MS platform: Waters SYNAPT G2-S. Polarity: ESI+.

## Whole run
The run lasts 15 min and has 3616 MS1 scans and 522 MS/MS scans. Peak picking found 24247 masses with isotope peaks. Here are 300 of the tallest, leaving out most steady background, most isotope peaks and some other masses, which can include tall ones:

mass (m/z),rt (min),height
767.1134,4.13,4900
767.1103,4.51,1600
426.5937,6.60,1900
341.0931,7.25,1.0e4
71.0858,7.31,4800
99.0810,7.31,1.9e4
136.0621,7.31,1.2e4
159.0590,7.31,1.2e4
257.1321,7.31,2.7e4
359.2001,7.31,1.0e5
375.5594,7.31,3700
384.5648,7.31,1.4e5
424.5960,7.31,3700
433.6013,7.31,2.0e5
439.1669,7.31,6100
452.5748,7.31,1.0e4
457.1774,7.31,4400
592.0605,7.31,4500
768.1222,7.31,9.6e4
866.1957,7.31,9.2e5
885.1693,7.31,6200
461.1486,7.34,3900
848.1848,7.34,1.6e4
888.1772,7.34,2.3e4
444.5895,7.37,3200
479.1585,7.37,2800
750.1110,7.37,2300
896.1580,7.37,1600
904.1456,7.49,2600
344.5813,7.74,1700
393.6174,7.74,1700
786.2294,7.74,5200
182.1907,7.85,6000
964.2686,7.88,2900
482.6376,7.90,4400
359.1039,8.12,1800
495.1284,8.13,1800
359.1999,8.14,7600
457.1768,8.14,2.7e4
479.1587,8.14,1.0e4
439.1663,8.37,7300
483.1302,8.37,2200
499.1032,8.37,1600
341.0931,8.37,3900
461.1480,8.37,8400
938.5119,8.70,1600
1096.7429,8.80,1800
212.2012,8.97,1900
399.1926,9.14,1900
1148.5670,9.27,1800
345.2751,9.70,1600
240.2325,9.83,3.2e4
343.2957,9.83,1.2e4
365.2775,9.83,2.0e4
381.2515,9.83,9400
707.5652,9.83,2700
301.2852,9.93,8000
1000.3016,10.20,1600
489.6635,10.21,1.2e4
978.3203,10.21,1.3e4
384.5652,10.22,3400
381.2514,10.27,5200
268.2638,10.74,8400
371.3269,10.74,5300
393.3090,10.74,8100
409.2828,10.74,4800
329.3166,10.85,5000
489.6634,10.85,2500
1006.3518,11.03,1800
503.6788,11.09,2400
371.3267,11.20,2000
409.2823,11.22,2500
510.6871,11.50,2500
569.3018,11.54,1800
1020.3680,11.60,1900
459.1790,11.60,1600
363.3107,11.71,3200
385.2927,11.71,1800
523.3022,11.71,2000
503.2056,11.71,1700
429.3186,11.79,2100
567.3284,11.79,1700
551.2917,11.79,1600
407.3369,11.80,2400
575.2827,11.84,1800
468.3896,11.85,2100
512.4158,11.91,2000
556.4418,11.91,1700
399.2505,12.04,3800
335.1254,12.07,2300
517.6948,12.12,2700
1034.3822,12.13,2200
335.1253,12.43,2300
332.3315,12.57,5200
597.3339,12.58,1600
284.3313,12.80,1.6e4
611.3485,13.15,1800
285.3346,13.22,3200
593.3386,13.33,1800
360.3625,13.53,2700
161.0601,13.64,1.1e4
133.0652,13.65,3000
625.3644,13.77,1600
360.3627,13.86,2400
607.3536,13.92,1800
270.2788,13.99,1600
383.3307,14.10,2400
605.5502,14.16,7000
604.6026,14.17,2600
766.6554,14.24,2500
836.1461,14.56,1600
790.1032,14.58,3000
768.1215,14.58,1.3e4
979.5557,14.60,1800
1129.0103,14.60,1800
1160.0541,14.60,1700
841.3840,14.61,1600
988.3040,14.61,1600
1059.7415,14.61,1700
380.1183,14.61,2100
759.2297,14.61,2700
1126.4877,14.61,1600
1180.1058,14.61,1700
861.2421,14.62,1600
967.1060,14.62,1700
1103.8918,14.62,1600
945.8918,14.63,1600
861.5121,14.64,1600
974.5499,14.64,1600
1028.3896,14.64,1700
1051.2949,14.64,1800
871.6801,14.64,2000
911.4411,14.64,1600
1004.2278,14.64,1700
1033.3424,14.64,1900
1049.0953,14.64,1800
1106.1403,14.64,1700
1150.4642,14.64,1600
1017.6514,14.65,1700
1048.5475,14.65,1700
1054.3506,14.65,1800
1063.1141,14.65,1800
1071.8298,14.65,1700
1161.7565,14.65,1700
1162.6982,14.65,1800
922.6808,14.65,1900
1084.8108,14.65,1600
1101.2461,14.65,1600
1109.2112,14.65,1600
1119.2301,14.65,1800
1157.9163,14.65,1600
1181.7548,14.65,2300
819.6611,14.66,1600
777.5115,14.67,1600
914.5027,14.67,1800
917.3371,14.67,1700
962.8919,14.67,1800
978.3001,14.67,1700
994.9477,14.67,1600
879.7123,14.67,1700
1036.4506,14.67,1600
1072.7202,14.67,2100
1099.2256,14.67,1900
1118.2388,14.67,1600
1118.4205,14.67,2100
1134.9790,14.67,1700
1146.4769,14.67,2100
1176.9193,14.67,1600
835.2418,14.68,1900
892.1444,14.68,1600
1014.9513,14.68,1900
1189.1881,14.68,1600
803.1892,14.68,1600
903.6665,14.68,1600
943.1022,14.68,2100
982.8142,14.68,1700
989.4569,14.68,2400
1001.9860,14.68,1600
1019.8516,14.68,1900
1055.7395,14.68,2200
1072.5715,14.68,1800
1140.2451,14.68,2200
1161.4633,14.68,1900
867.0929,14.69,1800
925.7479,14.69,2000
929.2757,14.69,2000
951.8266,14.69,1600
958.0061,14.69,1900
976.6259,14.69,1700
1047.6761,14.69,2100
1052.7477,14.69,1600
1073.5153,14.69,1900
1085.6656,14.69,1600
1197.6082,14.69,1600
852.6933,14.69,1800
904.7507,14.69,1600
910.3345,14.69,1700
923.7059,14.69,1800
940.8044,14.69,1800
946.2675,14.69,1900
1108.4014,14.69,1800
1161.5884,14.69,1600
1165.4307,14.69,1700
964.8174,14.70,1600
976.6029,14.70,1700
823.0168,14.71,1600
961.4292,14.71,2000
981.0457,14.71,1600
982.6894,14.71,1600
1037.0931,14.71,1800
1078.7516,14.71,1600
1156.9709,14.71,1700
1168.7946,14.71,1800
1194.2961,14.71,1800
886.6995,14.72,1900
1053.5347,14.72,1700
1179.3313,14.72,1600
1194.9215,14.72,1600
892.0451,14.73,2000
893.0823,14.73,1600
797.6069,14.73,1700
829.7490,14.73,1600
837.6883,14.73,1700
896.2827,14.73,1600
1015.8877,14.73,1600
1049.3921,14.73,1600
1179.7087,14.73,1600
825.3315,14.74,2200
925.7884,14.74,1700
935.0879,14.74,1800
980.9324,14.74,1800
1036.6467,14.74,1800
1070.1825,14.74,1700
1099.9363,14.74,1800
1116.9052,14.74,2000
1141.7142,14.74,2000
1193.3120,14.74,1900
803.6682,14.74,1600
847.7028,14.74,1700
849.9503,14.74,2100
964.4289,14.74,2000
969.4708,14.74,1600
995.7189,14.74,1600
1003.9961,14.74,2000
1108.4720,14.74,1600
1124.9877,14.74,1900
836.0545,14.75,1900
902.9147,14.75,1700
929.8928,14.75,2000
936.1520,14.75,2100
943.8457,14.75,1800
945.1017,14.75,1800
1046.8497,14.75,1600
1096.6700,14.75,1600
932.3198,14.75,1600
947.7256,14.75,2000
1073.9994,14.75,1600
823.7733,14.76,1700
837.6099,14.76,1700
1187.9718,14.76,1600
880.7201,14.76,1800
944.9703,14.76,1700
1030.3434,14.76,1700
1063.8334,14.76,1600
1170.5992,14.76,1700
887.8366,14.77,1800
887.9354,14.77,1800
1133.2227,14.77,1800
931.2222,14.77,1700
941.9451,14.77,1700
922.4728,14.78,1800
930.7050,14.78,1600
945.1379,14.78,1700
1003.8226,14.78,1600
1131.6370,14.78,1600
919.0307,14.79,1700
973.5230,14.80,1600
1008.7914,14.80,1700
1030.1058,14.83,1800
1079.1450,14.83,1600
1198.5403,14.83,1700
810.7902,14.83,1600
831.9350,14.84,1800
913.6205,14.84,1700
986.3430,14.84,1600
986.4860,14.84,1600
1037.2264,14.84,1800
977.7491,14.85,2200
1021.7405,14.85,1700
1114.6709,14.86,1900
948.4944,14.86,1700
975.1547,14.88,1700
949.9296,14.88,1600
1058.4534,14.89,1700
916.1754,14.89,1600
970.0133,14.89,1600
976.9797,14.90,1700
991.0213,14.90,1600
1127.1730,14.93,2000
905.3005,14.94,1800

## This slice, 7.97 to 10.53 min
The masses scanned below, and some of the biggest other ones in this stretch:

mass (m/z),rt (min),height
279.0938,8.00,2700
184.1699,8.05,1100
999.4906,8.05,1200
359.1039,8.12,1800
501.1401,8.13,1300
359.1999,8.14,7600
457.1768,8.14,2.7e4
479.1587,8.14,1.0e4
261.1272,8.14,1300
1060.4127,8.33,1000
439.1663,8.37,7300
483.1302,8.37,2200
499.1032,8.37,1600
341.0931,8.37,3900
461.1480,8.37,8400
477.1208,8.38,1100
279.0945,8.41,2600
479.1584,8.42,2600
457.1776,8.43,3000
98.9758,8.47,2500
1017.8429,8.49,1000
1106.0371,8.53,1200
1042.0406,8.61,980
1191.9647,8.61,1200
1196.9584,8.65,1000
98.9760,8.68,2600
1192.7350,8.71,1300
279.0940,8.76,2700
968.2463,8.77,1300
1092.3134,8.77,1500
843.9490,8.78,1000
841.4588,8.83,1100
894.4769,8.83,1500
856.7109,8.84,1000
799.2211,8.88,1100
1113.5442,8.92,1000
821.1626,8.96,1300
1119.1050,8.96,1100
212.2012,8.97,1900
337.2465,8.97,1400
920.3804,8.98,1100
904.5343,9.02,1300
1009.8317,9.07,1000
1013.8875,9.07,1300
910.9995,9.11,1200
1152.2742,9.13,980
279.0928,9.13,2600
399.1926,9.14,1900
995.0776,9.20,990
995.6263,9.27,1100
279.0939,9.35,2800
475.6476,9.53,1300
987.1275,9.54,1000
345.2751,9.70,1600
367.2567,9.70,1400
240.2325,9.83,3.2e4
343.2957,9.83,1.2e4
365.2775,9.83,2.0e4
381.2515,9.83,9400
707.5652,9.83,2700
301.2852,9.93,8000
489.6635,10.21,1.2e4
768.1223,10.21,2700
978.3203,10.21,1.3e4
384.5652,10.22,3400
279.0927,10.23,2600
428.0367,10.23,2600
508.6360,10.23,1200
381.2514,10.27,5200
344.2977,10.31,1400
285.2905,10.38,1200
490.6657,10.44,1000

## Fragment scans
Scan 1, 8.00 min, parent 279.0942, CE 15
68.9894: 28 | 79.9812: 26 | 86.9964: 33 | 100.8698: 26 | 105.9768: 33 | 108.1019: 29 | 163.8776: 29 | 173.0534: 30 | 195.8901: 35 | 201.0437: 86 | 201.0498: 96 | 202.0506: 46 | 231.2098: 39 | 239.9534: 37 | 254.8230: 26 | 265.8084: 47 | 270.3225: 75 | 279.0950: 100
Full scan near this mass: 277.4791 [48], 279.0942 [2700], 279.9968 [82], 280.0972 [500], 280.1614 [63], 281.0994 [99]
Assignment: Tentative composition C18H16OP+. Much of the strong signal is not assigned to this ion.

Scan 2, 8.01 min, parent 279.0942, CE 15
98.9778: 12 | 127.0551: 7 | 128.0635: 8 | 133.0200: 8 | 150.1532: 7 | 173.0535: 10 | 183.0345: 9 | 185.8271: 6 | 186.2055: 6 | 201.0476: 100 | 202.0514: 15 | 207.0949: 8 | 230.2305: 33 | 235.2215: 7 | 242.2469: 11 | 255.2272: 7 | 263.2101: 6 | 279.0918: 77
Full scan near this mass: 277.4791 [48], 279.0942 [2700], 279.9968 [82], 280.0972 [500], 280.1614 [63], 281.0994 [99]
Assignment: Likely Triphenylphosphine oxide, O=P(c1ccccc1)(c1ccccc1)c1ccccc1 (C18H15OP, [M+H]+). Class: Benzene and substituted derivatives.
Fragment ions: m/z 201.0476 C12H10OP+ (*P(=O)(c1ccccc1)c1ccccc1); m/z 279.0918 precursor
Possible structures for C18H15OP [M+H]+ (probability): Triphenylphosphine oxide, O=P(c1ccccc1)(c1ccccc1)c1ccccc1 71%; not listed 29%

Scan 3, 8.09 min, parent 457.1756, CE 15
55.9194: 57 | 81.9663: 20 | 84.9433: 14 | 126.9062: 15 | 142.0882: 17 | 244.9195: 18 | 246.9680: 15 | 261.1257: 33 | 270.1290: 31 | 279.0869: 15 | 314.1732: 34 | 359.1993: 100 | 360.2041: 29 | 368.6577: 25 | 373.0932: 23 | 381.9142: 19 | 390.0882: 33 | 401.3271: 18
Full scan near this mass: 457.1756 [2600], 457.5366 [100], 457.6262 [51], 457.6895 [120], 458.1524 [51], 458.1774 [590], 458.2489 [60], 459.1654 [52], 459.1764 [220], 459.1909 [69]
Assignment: Tentative composition C17H34N2O8PS+. A better scan would help confirm this.

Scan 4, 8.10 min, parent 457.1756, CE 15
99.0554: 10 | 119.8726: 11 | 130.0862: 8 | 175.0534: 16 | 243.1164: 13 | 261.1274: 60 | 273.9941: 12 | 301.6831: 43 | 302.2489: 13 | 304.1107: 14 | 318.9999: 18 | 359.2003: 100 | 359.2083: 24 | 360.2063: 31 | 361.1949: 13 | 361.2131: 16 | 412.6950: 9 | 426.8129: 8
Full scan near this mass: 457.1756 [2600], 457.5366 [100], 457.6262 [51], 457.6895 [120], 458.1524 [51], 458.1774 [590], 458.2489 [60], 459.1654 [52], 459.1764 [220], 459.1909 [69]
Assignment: Likely formula C17H33N2O8PS ([M+H]+, ion C17H34N2O8PS+).
Fragment ions: m/z 99.0554 C4H7N2O+; m/z 130.0862 C6H12NO2+; m/z 359.2003 C17H31N2O4S+ loss of H3PO4; m/z 359.2083 C17H32N2O4P+ loss of H2O4S; m/z 361.2131 C17H33N2O4S+ loss of HO4P
Possible structures for C17H33N2O8PS [M+H]+ (probability): hexanoyl-4'-phosphopantetheine, CCCCCC(=O)SCCNC(=O)CCNC(=O)C(O)C(C)(C)COP(=O)(O)O 48%; CCCCCC(=O)SCCNC(=O)C(C)NC(=O)C(O)C(C)(C)COP(=O)(O)O 4%; not listed 48%

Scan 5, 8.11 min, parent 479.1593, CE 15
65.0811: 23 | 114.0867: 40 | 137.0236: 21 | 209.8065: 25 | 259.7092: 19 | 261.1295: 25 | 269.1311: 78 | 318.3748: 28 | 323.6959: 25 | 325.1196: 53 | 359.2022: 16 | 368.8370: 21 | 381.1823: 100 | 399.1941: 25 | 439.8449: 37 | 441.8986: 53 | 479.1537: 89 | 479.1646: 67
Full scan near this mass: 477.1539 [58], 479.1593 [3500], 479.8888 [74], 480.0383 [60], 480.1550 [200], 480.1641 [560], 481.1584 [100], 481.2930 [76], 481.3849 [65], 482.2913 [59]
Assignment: Elutes with scan 4, and the two masses fit one molecule, C17H33N2O8PS, as [M+H]+ there and [M+Na]+ here. That would make the ion C17H33N2NaO8PS+.

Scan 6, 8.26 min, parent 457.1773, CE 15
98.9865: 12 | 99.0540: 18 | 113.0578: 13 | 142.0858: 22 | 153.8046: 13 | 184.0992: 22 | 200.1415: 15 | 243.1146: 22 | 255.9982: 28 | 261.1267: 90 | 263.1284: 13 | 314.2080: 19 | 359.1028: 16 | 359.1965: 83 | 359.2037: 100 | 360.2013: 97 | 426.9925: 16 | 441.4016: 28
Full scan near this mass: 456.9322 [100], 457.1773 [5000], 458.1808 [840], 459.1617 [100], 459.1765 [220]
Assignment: Tentative composition C17H34N2O8PS+.

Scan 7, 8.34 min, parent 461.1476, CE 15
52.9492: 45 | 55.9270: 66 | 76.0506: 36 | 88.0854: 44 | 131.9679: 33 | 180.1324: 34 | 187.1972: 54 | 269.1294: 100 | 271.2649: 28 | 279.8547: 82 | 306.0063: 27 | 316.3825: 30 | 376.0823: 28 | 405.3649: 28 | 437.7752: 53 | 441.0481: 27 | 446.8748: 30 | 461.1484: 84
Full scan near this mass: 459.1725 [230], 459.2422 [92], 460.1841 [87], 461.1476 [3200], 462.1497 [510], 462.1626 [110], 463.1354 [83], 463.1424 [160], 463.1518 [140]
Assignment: Unassigned.

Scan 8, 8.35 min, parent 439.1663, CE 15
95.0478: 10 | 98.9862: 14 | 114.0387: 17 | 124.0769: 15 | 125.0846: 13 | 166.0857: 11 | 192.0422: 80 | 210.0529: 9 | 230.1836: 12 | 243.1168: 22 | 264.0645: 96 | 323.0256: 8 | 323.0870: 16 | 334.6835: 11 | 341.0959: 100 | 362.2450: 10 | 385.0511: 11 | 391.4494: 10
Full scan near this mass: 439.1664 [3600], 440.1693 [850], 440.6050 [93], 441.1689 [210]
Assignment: No confident match or formula.

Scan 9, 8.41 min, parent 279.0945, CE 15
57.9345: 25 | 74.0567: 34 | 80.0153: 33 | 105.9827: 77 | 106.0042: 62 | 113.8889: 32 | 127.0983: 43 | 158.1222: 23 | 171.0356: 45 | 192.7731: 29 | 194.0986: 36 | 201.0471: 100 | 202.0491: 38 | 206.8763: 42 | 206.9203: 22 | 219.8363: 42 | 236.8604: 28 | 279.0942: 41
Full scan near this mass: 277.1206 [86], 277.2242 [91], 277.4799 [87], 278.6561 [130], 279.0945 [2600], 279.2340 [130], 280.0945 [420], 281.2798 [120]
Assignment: The ion is C18H16OP+. A better scan would help confirm this. Much of the strong signal is not assigned to this ion.

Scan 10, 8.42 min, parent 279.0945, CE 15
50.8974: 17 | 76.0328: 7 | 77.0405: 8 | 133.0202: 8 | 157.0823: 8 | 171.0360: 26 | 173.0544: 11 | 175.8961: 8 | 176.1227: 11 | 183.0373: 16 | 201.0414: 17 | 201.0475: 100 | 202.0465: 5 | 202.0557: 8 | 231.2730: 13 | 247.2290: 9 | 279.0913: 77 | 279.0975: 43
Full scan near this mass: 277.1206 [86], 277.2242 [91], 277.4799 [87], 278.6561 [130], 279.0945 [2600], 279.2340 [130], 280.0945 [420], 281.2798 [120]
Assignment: [M+H]+ of C18H15OP; best candidate, uncertain: Triphenylphosphine oxide, O=P(c1ccccc1)(c1ccccc1)c1ccccc1. Class: Benzene and substituted derivatives. A better scan would help confirm this.
Fragment ions: m/z 201.0475 C12H10OP+ loss of C6H6; m/z 279.0913 precursor
Possible structures for C18H15OP [M+H]+ (probability): Triphenylphosphine oxide, O=P(c1ccccc1)(c1ccccc1)c1ccccc1 57%; not listed 43%

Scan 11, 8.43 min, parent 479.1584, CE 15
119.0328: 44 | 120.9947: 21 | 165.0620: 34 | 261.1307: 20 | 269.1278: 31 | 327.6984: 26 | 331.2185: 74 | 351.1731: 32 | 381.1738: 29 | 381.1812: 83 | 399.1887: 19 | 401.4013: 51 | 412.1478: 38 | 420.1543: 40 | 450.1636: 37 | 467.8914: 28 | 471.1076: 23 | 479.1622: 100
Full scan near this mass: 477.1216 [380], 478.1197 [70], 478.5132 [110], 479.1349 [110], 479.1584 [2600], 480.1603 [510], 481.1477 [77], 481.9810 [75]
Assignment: Losses from the precursor: HPO3 to 399.1887, H3PO4 to 381.1812.

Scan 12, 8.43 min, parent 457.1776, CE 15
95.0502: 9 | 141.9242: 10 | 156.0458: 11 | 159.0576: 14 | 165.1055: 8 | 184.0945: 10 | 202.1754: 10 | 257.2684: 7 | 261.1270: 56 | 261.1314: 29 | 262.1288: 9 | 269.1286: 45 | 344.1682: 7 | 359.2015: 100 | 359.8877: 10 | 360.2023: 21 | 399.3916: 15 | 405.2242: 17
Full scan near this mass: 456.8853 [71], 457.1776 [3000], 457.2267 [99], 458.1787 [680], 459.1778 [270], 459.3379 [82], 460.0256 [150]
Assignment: Losses from the precursor: H3PO4 to 359.2015.

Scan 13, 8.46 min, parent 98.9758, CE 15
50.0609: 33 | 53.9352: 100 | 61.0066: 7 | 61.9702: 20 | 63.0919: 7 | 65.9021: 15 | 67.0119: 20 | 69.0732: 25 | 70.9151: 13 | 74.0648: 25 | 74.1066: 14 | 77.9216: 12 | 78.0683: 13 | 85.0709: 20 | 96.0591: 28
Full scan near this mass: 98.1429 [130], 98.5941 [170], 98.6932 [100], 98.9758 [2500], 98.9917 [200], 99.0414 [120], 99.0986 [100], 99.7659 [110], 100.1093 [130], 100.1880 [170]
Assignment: Likely inorganic or metal-containing ion. A better scan would help confirm this.

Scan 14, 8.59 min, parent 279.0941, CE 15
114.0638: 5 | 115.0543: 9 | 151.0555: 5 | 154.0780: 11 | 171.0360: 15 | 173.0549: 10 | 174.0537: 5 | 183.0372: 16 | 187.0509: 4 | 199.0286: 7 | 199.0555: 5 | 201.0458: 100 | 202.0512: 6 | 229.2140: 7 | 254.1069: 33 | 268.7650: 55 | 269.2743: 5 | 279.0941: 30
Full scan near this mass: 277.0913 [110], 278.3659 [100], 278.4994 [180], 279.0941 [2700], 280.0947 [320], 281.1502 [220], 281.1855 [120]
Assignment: Likely Triphenylphosphine oxide, O=P(c1ccccc1)(c1ccccc1)c1ccccc1 (C18H15OP, [M+H]+). Class: Benzene and substituted derivatives.
Fragment ions: m/z 199.0286 C12H8OP+ loss of C6H8; m/z 201.0458 C12H10OP+ (*P(=O)(c1ccccc1)c1ccccc1); m/z 279.0941 precursor
Possible structures for C18H15OP [M+H]+ (probability): Triphenylphosphine oxide, O=P(c1ccccc1)(c1ccccc1)c1ccccc1 86%; not listed 14%

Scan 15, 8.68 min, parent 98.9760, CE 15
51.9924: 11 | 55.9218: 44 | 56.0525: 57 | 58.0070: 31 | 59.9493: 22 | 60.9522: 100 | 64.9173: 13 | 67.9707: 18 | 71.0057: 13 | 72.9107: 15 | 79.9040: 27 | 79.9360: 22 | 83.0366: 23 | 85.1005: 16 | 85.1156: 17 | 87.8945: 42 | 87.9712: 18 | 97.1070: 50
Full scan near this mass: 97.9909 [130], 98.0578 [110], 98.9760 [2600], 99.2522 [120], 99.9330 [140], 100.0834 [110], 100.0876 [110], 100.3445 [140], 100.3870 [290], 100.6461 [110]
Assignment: Unknown.

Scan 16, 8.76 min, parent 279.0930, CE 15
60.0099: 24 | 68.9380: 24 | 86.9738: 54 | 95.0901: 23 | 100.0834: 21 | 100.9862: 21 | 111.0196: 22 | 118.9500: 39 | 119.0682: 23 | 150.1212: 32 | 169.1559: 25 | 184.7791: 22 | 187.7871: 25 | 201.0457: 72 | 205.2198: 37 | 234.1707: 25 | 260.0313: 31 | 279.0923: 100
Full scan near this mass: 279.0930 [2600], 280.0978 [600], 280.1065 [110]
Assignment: [M+H]+ of C18H15OP; a weak lead is Triphenylphosphine oxide, O=P(c1ccccc1)(c1ccccc1)c1ccccc1 or something close to it. Much of the strong signal is not assigned to this ion.

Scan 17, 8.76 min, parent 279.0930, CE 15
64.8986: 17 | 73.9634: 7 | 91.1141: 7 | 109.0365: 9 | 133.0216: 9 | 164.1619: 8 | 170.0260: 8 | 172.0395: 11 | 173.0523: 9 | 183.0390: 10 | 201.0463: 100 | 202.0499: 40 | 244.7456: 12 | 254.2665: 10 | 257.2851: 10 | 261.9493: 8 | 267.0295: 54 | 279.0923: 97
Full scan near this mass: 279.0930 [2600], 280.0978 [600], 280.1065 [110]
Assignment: [M+H]+ of C18H15OP; best candidate, uncertain: Triphenylphosphine oxide, O=P(c1ccccc1)(c1ccccc1)c1ccccc1.

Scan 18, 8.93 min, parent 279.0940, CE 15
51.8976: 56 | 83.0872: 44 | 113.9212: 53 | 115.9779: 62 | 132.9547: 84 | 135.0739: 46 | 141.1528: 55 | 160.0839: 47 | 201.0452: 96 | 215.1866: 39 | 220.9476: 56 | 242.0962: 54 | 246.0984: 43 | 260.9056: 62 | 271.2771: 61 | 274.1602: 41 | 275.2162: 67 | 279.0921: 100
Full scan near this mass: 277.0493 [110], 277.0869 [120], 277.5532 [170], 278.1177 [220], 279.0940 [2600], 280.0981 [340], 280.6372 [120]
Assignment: The ion is C18H16OP+. A better scan would help confirm this. Much of the strong signal is not assigned to this ion.

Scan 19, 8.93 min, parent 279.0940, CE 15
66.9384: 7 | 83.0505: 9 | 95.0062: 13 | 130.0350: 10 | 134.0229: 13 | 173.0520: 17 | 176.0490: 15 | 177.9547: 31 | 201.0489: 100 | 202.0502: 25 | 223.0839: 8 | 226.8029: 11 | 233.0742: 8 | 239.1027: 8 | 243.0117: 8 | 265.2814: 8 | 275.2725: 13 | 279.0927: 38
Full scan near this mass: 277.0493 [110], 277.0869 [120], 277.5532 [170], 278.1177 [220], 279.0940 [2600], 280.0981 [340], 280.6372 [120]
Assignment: Tentative composition C18H16OP+. Much of the strong signal is not assigned to this ion.

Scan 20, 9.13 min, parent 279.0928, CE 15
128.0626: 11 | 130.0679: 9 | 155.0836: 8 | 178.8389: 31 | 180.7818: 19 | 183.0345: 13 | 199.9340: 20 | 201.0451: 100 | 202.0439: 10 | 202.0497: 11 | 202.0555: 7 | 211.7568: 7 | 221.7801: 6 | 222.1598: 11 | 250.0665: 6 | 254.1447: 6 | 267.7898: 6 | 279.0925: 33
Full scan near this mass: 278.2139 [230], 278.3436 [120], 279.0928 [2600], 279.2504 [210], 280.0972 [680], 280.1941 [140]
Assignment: [M+H]+ of C18H15OP; best candidate, uncertain: Triphenylphosphine oxide, O=P(c1ccccc1)(c1ccccc1)c1ccccc1.

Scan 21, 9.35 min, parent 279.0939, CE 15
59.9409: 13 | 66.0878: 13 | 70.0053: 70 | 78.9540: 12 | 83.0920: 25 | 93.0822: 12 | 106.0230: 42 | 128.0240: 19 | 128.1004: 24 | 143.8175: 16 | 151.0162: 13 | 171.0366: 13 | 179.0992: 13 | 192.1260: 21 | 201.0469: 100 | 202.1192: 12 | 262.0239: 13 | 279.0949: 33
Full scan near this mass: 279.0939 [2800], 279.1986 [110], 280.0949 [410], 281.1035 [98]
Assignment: The ion is C18H16OP+. A better scan would help confirm this. Much of the strong signal is not assigned to this ion.

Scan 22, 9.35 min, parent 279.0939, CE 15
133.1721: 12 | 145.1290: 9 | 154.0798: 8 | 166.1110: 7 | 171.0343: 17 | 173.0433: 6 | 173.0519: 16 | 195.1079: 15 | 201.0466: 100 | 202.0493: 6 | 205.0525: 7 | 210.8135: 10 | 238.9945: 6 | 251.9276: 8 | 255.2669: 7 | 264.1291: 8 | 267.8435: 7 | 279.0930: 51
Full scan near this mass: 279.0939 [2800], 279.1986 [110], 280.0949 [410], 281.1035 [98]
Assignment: [M+H]+ of C18H15OP; best candidate, uncertain: Triphenylphosphine oxide, O=P(c1ccccc1)(c1ccccc1)c1ccccc1. Class: Benzene and substituted derivatives.
Fragment ions: m/z 201.0466 C12H10OP+ loss of C6H6; m/z 279.0930 precursor
Possible structures for C18H15OP [M+H]+ (probability): Triphenylphosphine oxide, O=P(c1ccccc1)(c1ccccc1)c1ccccc1 58%; not listed 42%

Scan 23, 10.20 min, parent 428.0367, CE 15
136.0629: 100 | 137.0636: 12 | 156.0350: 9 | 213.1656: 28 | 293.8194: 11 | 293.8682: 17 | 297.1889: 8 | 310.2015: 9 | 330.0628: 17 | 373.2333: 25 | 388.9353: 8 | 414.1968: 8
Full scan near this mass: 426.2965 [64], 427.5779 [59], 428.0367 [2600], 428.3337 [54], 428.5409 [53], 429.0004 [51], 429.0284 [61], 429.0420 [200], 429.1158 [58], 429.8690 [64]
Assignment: [M+H]+ of C10H15N5O10P2; a weak lead is Adenosine 3',5'-diphosphate, Nc1ncnc2c1ncn2C1OC(COP(=O)(O)O)C(OP(=O)(O)O)C1O or something close to it.

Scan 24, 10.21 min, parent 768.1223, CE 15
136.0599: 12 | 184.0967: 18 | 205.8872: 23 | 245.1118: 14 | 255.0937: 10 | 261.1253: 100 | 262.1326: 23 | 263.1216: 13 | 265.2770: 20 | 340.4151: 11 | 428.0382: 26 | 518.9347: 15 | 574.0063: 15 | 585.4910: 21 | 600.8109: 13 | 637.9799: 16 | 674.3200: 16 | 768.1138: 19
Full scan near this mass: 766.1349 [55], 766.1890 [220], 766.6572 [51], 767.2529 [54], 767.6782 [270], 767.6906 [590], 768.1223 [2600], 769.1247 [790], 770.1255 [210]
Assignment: [M+H]+ of C21H36N7O16P3S; best candidate, uncertain: Coenzyme a, CC(C)(COP(=O)(O)OP(=O)(O)OCC1OC(n2cnc3c(N)ncnc32)C(O)C1OP(=O)(O)O)C(O)C(=O)NCCC(=O)NCCS. Class: Purine nucleotides.
Possible structures for C21H36N7O16P3S [M+H]+ (probability): Coenzyme a, CC(C)(COP(=O)(O)OP(=O)(O)OCC1OC(n2cnc3c(N)ncnc32)C(O)C1OP(=O)(O)O)C(O)C(=O)NCCC(=O)NCCS 58%; CC(C)(COP(=O)(O)OP(=O)(O)OCC1OC(n2cnc3c(N)ncnc32)C(OP(=O)(O)O)C1O)C(O)C(=O)NCCC(=O)NCCS 20%; CC(C)(CC(O)C(=O)NCCC(=O)NCCS)OP(=O)(O)OP(=O)(O)OCC1OC(n2cnc3c(N)ncnc32)C(O)C1OP(=O)(O)O 11%; CC(C)(COP(=O)(OCC1OC(n2cnc3c(N)ncnc32)C(O)C1OP(=O)(O)O)OP(=O)(O)O)C(O)C(=O)NCCC(=O)NCCS 6%; not listed 5%

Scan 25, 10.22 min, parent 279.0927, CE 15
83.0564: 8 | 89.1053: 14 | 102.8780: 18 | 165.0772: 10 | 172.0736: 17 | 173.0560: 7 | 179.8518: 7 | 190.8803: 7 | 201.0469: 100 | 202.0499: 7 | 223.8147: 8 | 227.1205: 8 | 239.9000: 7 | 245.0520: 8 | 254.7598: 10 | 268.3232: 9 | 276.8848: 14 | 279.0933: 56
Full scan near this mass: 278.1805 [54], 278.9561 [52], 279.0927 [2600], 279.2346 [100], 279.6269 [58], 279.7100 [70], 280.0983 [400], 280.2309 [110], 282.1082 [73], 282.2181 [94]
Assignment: [M+H]+ of C18H15OP; best candidate, uncertain: Triphenylphosphine oxide, O=P(c1ccccc1)(c1ccccc1)c1ccccc1. Class: Benzene and substituted derivatives.
Fragment ions: m/z 201.0469 C12H10OP+ loss of C6H6; m/z 279.0933 precursor
Possible structures for C18H15OP [M+H]+ (probability): Triphenylphosphine oxide, O=P(c1ccccc1)(c1ccccc1)c1ccccc1 58%; not listed 42%

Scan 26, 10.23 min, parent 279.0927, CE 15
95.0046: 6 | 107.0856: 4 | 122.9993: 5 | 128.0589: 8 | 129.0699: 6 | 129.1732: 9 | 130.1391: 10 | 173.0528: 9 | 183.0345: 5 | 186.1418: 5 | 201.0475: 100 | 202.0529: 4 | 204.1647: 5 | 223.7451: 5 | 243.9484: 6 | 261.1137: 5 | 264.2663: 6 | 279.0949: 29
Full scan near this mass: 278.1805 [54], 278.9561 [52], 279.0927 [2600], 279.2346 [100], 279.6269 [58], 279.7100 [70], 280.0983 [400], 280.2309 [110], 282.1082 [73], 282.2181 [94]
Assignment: Likely Triphenylphosphine oxide, O=P(c1ccccc1)(c1ccccc1)c1ccccc1 (C18H15OP, [M+H]+). Class: Benzene and substituted derivatives.
Fragment ions: m/z 122.9993 C6H4OP+ loss of C12H12; m/z 201.0475 C12H10OP+ (*P(=O)(c1ccccc1)c1ccccc1); m/z 279.0949 precursor
Possible structures for C18H15OP [M+H]+ (probability): Triphenylphosphine oxide, O=P(c1ccccc1)(c1ccccc1)c1ccccc1 79%; not listed 21%

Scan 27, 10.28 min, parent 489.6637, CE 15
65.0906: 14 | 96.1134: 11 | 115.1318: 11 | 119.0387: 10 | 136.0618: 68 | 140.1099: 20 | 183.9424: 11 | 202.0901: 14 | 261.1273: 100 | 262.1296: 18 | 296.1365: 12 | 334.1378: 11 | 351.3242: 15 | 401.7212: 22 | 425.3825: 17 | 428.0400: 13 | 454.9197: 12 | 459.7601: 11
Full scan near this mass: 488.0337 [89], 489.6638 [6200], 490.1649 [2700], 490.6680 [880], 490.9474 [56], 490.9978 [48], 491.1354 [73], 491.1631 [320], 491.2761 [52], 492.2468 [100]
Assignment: Likely multiply charged ion. Another ion of the same compound would help confirm this.

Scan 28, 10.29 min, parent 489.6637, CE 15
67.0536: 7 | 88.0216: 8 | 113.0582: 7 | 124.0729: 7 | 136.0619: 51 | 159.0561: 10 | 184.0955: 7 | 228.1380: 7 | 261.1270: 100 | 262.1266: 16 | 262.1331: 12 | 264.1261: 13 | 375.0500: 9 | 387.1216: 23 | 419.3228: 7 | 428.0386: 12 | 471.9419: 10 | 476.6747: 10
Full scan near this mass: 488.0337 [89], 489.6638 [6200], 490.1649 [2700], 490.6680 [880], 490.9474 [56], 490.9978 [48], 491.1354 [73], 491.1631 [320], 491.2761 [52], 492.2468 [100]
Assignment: Likely multiply charged ion. Another ion of the same compound would help confirm this.

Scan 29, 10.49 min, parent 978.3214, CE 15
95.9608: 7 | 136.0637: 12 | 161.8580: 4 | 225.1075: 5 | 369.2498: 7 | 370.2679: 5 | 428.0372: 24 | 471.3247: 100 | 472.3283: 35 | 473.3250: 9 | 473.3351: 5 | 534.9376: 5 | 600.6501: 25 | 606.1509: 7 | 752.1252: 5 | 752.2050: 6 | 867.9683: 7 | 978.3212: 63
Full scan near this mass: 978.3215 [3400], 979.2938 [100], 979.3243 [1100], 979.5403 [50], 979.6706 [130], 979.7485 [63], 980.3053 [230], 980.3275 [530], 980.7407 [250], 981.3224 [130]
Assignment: [M+H]+ of C35H62N7O17P3S; probably myristoylCoA, CCCCCCCCCCCCCC(=O)SCCNC(=O)CCNC(=O)C(O)C(C)(C)COP(=O)(O)OP(=O)(O)OCC1OC(n2cnc3c(N)ncnc32)C(O)C1OP(=O)(O)O or a near isomer. Class: Fatty Acyls.
Possible structures for C35H62N7O17P3S [M+H]+ (probability): myristoylCoA, CCCCCCCCCCCCCC(=O)SCCNC(=O)CCNC(=O)C(O)C(C)(C)COP(=O)(O)OP(=O)(O)OCC1OC(n2cnc3c(N)ncnc32)C(O)C1OP(=O)(O)O 16%; 12-methyltridecanoyl-CoA, CC(C)CCCCCCCCCCC(=O)SCCNC(=O)CCNC(=O)C(O)C(C)(C)COP(=O)(O)OP(=O)(O)OCC1OC(n2cnc3c(N)ncnc32)C(O)C1OP(=O)(O)O 5%; CCCC(C)CCCCCCCCC(=O)SCCNC(=O)CCNC(=O)C(O)C(C)(C)COP(=O)(O)OP(=O)(O)OCC1OC(n2cnc3c(N)ncnc32)C(O)C1OP(=O)(O)O 4%; CCCCCCCCCC(C)CCC(=O)SCCNC(=O)CCNC(=O)C(O)C(C)(C)COP(=O)(O)OP(=O)(O)OCC1OC(n2cnc3c(N)ncnc32)C(O)C1OP(=O)(O)O 4%; CCCCCCCCC(C)CCCC(=O)SCCNC(=O)CCNC(=O)C(O)C(C)(C)COP(=O)(O)OP(=O)(O)OCC1OC(n2cnc3c(N)ncnc32)C(O)C1OP(=O)(O)O 3%; not listed 68%

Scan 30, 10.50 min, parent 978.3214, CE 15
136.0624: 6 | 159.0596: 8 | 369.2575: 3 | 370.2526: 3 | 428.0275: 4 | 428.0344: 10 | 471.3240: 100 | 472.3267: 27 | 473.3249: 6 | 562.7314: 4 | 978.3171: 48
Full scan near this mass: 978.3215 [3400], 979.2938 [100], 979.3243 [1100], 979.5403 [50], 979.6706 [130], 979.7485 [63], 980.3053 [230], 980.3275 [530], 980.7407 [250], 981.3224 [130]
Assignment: Likely formula C35H62N7O17P3S ([M+H]+, ion C35H63N7O17P3S+). Class: Fatty Acyls.
Fragment ions: m/z 159.0596 C6H11N2OS+; m/z 978.3171 precursor
Possible structures for C35H62N7O17P3S [M+H]+ (probability): myristoylCoA, CCCCCCCCCCCCCC(=O)SCCNC(=O)CCNC(=O)C(O)C(C)(C)COP(=O)(O)OP(=O)(O)OCC1OC(n2cnc3c(N)ncnc32)C(O)C1OP(=O)(O)O 8%; 12-methyltridecanoyl-CoA, CC(C)CCCCCCCCCCC(=O)SCCNC(=O)CCNC(=O)C(O)C(C)(C)COP(=O)(O)OP(=O)(O)OCC1OC(n2cnc3c(N)ncnc32)C(O)C1OP(=O)(O)O 3%; not listed 89%

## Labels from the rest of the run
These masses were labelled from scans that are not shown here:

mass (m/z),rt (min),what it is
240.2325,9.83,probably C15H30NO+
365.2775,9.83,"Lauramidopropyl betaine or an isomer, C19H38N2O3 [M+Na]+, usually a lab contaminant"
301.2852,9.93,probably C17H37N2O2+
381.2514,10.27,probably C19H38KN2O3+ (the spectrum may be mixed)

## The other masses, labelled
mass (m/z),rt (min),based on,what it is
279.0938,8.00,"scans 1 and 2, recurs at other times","likely Triphenylphosphine oxide, C18H15OP [M+H]+, usually a lab contaminant (perhaps background, or a peak's tail)"
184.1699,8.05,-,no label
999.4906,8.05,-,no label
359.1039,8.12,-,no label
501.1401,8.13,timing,probably [M+2Na-H]+ of the molecule that gives 457.1768 (C17H33N2O8PS)
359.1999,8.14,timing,probably an in-source fragment of the molecule that gives 457.1768 (C17H33N2O8PS)
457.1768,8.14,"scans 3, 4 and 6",probably C17H33N2O8PS [M+H]+
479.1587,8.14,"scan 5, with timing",probably [M+Na]+ of the molecule that gives 457.1768 (C17H33N2O8PS)
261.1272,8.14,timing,probably an in-source fragment of the molecule that gives 457.1768 (C17H33N2O8PS)
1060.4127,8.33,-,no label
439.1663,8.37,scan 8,no label
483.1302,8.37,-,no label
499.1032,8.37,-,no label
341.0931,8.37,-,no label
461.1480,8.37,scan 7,no label
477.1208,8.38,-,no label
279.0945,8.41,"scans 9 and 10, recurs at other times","tentatively Triphenylphosphine oxide, C18H15OP [M+H]+, usually a lab contaminant (perhaps background, or a peak's tail)"
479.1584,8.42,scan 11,no label
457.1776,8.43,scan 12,no label
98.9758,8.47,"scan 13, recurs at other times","probably an inorganic or metal-containing ion (perhaps background, or a peak's tail)"
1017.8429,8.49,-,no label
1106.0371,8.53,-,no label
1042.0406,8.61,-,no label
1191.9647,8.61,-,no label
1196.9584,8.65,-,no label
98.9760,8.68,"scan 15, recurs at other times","no label (perhaps background, or a peak's tail)"
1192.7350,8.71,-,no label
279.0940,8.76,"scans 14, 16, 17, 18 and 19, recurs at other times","likely Triphenylphosphine oxide, C18H15OP [M+H]+, usually a lab contaminant (perhaps background, or a peak's tail)"
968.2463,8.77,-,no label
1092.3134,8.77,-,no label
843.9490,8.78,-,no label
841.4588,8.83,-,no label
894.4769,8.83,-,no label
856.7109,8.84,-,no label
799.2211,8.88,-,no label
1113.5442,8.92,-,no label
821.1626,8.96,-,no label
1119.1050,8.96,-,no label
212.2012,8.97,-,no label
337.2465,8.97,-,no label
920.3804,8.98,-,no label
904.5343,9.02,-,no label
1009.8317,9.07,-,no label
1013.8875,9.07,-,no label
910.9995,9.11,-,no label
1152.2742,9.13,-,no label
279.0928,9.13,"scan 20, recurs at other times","tentatively Triphenylphosphine oxide, C18H15OP [M+H]+, usually a lab contaminant (perhaps background, or a peak's tail)"
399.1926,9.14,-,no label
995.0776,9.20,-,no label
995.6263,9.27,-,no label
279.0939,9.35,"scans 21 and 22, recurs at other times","tentatively Triphenylphosphine oxide, C18H15OP [M+H]+, usually a lab contaminant (perhaps background, or a peak's tail)"
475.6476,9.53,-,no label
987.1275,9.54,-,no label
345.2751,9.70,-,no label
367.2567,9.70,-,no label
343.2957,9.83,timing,"probably [M+H]+ of the molecule that gives 365.2775 (Lauramidopropyl betaine or an isomer), usually a lab contaminant"
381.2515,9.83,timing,"probably [M+K]+ of the molecule that gives 365.2775 (Lauramidopropyl betaine or an isomer), usually a lab contaminant"
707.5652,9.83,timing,"probably [2M+Na]+ of the molecule that gives 365.2775 (Lauramidopropyl betaine or an isomer), usually a lab contaminant"
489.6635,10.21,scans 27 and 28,probably a multiply charged ion
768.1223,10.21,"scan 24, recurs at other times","tentatively Coenzyme a, C21H36N7O16P3S [M+H]+ (perhaps background, or a peak's tail)"
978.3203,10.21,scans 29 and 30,"likely myristoylCoA or an isomer, C35H62N7O17P3S [M+H]+"
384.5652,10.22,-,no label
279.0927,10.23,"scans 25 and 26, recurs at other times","likely Triphenylphosphine oxide, C18H15OP [M+H]+, usually a lab contaminant (perhaps background, or a peak's tail)"
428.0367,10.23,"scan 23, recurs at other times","tentatively Adenosine 3',5'-diphosphate or an isomer, C10H15N5O10P2 [M+H]+ (perhaps background, or a peak's tail)"
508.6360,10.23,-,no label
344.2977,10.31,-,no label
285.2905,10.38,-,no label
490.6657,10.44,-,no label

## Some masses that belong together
- At 8.14 min, 5 masses probably come from one molecule, C17H33N2O8PS: 457.1768 [M+H]+, 479.1587 [M+Na]+, 501.1401 [M+2Na-H]+, 261.1272 fragment and 359.1999 fragment.
- At 9.83 min, 4 masses probably come from one molecule, Lauramidopropyl betaine or an isomer (C19H38N2O3), usually a lab contaminant: 365.2775 [M+Na]+, 343.2957 [M+H]+, 381.2515 [M+K]+ and 707.5652 [2M+Na]+.